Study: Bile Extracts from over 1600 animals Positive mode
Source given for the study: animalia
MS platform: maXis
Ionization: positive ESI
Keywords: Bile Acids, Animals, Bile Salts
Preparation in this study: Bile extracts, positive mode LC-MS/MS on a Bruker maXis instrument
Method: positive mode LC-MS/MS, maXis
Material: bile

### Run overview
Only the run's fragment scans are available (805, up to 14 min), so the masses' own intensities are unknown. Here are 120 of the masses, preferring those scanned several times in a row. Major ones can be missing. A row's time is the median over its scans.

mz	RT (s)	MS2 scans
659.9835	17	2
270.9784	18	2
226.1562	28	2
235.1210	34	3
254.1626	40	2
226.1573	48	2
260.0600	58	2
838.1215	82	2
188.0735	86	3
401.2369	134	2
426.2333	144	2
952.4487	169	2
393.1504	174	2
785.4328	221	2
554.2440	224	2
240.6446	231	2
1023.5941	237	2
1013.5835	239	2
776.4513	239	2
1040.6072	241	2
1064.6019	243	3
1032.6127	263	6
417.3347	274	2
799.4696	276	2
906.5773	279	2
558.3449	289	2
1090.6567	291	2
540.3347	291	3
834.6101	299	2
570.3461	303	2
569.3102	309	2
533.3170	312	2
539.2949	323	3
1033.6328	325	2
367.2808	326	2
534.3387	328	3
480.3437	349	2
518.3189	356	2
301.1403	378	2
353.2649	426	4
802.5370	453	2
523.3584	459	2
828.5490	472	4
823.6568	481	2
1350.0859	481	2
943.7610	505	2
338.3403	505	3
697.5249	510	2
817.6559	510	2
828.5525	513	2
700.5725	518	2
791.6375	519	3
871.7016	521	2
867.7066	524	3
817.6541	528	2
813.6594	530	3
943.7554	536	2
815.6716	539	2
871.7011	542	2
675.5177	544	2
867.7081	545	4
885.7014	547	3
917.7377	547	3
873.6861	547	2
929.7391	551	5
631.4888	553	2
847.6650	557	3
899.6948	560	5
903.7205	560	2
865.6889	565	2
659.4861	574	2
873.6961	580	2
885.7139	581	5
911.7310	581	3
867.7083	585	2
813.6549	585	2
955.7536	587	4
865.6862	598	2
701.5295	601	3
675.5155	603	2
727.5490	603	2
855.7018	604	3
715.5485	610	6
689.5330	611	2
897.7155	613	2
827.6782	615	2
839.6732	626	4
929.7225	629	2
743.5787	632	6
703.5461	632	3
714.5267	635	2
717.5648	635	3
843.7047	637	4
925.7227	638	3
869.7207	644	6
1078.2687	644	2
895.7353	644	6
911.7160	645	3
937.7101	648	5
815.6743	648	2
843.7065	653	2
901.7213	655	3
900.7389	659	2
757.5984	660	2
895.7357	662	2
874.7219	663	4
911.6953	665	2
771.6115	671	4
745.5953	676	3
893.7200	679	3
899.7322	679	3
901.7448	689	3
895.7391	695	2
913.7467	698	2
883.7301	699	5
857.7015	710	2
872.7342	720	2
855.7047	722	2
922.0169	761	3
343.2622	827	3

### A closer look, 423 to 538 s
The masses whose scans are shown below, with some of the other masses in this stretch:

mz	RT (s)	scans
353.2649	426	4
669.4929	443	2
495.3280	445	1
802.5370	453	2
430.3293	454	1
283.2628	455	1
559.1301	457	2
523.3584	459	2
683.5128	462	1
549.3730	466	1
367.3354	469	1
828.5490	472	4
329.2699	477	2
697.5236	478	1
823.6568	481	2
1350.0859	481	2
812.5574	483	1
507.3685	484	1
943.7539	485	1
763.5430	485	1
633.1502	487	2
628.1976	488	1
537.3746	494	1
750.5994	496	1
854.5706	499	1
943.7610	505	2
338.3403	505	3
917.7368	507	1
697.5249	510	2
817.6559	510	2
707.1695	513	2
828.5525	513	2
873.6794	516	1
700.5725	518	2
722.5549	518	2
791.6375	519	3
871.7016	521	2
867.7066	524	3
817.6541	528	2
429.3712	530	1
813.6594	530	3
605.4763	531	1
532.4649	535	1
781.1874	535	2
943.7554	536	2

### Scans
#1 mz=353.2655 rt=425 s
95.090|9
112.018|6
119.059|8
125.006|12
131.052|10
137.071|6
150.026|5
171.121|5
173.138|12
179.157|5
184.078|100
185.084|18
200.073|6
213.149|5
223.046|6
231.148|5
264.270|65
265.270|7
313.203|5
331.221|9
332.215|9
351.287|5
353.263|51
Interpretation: Ion formula probably C19H38NaO4+. Another ion of the same compound would help confirm this. Much of the strong signal is not assigned to this ion.

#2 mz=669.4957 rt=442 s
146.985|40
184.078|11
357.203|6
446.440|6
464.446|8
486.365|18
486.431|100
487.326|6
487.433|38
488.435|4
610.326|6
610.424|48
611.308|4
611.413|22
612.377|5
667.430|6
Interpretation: C35H71N2NaO6P+; most likely C35H71N2O6P as [M+Na]+. No structure assigned. Class: Sphingolipids.
Annotated peaks:
611.413 = C31H61N2NaO6P+ loss of C4H10
610.424 = C32H62NNaO6P+ loss of C3H9N
446.440 = C30H56NO+
146.985 = C4H4O4P+

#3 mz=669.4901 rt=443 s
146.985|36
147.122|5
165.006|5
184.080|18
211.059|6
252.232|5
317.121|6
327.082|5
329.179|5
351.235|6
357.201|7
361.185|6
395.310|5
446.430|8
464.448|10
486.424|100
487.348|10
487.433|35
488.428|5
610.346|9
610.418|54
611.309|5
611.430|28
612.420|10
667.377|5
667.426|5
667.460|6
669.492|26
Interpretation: C35H71N2NaO6P+; most likely C35H71N2O6P as [M+Na]+. No structure assigned. Class: Sphingolipids.
Annotated peaks:
669.492 = precursor
610.418 = C32H62NNaO6P+ loss of C3H9N
446.430 = C28H57NNaO+
351.235 = C24H31O2+
146.985 = C4H4O4P+

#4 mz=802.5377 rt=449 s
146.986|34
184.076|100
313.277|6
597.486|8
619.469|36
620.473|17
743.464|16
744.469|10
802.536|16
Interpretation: Ion formula C44H78NNaO8P+; adduct and structure open. Class: Glycerophospholipids.
Annotated peaks:
802.536 = precursor
743.464 = C41H69NaO8P+ loss of C3H9N
184.076 = C12H10NO+

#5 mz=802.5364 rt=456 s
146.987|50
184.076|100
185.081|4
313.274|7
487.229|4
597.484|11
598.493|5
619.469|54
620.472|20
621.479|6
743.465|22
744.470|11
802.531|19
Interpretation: Ion formula C44H78NNaO8P+; adduct and structure open. Class: Glycerophospholipids.
Annotated peaks:
802.531 = precursor
743.465 = C41H69NaO8P+ loss of C3H9N
313.274 = C19H37O3+
184.076 = C12H10NO+

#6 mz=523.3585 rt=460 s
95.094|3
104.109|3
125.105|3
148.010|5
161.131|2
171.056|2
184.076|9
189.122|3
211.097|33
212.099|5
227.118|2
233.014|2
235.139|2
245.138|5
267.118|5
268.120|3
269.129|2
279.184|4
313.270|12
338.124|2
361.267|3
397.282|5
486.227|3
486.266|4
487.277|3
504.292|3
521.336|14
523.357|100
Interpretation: Ion formula probably C28H52NaO7+.
Annotated peaks:
523.357 = precursor
361.267 = C21H38NaO3+ loss of C7H14O4
313.270 = C19H37O3+
211.097 = C11H15O4+

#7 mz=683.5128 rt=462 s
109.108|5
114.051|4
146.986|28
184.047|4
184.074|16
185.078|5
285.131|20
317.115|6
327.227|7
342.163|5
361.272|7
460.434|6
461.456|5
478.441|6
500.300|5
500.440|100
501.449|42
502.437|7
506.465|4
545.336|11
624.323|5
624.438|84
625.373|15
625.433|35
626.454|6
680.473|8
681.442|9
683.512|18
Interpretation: C36H73N2NaO6P+; most likely C36H73N2O6P as [M+Na]+. No structure assigned. A better scan would help confirm this.
Annotated peaks:
683.512 = precursor
626.454 = C33H66NNaO6P+ loss of C3H7N
625.433 = C32H63N2NaO6P+ loss of C4H10
624.438 = C33H64NNaO6P+ loss of C3H9N
114.051 = C3H9NNaO2+

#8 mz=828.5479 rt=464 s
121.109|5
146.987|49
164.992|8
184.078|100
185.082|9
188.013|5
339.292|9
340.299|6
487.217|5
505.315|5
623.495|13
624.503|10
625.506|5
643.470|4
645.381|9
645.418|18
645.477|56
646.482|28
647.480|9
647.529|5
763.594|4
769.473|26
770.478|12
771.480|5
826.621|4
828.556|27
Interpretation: Ion formula probably C46H80NNaO8P+. Class: Glycerophospholipids.
Annotated peaks:
828.556 = precursor
769.473 = C43H71NaO8P+ loss of C3H9N
645.381 = C35H59NaO7P+ loss of C11H21NO
164.992 = C2H7NaO5P+

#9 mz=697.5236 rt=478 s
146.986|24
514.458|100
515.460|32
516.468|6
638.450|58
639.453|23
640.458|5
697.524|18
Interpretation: [M+Na]+ of SM 32:1;O2, C37H75N2O6P.
Annotated peaks:
697.524 = precursor
638.450 = C34H66NNaO6P+ loss of C3H9N
146.986 = C4H4O4P+

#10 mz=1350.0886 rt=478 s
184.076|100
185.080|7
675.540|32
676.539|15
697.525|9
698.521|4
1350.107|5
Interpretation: Comes out with scan 9, and the two masses fit one molecule, C37H75N2O6P, as [M+Na]+ there and [2M+H]+ here. So this ion is probably C74H151N4O12P2+.

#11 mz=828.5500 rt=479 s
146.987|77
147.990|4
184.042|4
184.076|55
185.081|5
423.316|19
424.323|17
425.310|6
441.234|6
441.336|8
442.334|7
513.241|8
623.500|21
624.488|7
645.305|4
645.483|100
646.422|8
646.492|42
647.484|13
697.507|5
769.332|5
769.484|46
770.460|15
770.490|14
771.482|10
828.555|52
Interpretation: Tentatively the lipid PC 38:6 (C46H80NO8P, [M+Na]+).
Annotated peaks:
828.555 = precursor
769.484 = C43H71NaO8P+ loss of C3H9N
442.334 = C28H44NO3+
184.076 = C12H10NO+

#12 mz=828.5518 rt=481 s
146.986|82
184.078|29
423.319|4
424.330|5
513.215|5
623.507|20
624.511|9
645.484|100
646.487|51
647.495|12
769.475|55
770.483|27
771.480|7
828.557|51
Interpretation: Ion formula C46H80NNaO8P+; adduct and structure open. Class: Glycerophospholipids.
Annotated peaks:
828.557 = precursor
769.475 = C43H71NaO8P+ loss of C3H9N
184.078 = C12H10NO+

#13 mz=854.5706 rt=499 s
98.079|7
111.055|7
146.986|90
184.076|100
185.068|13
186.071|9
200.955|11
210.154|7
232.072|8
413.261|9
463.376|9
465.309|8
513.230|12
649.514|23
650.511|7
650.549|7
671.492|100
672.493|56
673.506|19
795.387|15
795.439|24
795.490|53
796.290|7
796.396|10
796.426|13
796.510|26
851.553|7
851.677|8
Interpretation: Ion formula probably C48H82NNaO8P+. Class: Glycerophospholipids. A better scan would help confirm this.
Annotated peaks:
795.490 = C45H73NaO8P+ loss of C3H9N
200.955 = C4H3NaO6P+
184.076 = C12H10NO+

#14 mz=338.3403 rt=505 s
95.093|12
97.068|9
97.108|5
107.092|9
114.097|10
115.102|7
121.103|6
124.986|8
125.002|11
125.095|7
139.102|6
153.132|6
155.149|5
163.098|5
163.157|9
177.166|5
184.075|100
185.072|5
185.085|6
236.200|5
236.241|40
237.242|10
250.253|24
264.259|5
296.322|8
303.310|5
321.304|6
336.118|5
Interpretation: Low-mass fragments fit 121.103 C9H13+. No formula scored well. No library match.

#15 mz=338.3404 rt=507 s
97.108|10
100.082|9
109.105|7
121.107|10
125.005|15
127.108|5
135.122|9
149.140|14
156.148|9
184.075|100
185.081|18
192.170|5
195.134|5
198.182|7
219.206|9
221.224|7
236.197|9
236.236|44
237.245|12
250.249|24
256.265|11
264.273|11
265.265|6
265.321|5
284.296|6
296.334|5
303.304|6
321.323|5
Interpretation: Ranked ion formulas (unconfirmed): C22H44NO+ 0.36. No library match.

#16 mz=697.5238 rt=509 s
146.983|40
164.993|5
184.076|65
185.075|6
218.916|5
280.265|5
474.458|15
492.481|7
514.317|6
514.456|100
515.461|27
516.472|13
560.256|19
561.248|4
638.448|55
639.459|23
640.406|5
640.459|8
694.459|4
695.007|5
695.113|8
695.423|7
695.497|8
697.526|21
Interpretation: C37H75N2NaO6P+; most likely C37H75N2O6P as [M+Na]+. No structure assigned.
Annotated peaks:
697.526 = precursor
638.448 = C34H66NNaO6P+ loss of C3H9N
474.458 = C30H61NNaO+
280.265 = C18H34NO+
184.076 = C12H10NO+

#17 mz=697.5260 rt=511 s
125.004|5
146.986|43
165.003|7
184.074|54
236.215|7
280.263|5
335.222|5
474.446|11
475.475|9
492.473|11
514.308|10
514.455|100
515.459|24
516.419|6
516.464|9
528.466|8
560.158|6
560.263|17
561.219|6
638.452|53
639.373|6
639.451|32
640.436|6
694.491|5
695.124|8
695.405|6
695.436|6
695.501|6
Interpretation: C37H75N2NaO6P+; most likely C37H75N2O6P as [M+Na]+. No structure assigned.
Annotated peaks:
639.451 = C33H65N2NaO6P+ loss of C4H10
638.452 = C34H66NNaO6P+ loss of C3H9N

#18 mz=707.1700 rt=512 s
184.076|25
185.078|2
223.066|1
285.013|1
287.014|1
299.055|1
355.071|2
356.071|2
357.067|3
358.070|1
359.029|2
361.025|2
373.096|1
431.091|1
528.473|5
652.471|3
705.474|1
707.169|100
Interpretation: Likely siloxane background ion. A better scan would help confirm this.

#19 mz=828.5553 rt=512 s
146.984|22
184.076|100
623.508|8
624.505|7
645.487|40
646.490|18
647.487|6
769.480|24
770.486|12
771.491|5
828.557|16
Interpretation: Ion formula probably C46H80NNaO8P+. Class: Glycerophospholipids.
Annotated peaks:
828.557 = precursor
769.480 = C43H71NaO8P+ loss of C3H9N
184.076 = C12H10NO+
146.984 = C4H4O4P+

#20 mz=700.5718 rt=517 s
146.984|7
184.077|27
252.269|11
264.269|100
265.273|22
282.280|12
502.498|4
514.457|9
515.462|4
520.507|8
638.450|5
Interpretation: HexCer 18:1;O2/16:0, C40H77NO8, [M+H]+; hexosylceramide by its class-specific fragments.
Annotated peaks:
520.507 = C34H66NO2+ loss of C6H12O6
502.498 = C34H64NO+ loss of C6H14O7
282.280 = C18H36NO+
264.269 = C18H34N+
252.269 = C17H34N+
184.077 = C12H10NO+

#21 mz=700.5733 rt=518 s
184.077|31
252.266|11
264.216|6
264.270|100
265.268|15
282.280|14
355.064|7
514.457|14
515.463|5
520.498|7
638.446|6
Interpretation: Fragments are those of a hexosylceramide. Mass fits HexCer 18:1;O2/16:0, C40H77NO8, as [M+H]+.
Annotated peaks:
282.280 = C18H36NO+
264.270 = C18H34N+
264.216 = C13H30NO4+
252.266 = C17H34N+
184.077 = C12H10NO+

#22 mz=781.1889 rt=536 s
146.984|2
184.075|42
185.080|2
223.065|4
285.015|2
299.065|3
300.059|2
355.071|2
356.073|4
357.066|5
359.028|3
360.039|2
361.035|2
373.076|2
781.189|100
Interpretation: Likely siloxane background ion. A better scan would help confirm this.

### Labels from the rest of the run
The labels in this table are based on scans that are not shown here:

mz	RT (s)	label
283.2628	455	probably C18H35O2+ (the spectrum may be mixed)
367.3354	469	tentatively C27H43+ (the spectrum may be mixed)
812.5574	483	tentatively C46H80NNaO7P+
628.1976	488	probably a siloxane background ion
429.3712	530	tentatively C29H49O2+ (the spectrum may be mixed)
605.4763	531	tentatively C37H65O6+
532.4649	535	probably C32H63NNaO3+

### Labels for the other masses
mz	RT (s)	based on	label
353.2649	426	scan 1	tentatively C19H38NaO4+ (the spectrum may be mixed)
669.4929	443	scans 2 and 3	probably C35H71N2O6P [M+Na]+
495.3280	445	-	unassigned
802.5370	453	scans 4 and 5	C44H78NNaO8P+
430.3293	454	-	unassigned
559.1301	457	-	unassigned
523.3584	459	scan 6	tentatively C28H52NaO7+
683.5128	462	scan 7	probably C36H73N2O6P [M+Na]+
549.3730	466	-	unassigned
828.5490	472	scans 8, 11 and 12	tentatively PC 38:6, C46H80NO8P [M+Na]+
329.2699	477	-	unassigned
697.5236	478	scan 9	SM 32:1;O2, C37H75N2O6P [M+Na]+
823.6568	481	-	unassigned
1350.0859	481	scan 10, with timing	probably [2M+H]+ of the molecule that gives 697.5236 (SM 32:1;O2)
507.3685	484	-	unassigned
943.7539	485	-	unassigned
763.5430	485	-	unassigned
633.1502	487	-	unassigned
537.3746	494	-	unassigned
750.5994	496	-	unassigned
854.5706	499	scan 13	tentatively C48H82NNaO8P+
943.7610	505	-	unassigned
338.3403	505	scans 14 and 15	unassigned
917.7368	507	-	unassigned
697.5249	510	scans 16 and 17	probably C37H75N2O6P [M+Na]+
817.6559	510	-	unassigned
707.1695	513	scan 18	probably a siloxane background ion
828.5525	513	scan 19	tentatively C46H80NNaO8P+
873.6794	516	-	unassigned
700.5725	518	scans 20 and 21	HexCer 18:1;O2/16:0, C40H77NO8 [M+H]+
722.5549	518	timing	probably [M+Na]+ of the molecule that gives 700.5725 (HexCer 18:1;O2/16:0)
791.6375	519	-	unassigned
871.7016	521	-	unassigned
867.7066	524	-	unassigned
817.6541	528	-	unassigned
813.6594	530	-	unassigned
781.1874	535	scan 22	probably a siloxane background ion
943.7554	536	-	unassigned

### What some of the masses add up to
- At 478 s, 2 masses probably come from one molecule, SM 32:1;O2 (C37H75N2O6P): 697.5236 [M+Na]+ and 1350.0859 [2M+H]+.
- At 518 s, 2 masses probably come from one molecule, HexCer 18:1;O2/16:0 (C40H77NO8): 700.5725 [M+H]+ and 722.5549 [M+Na]+.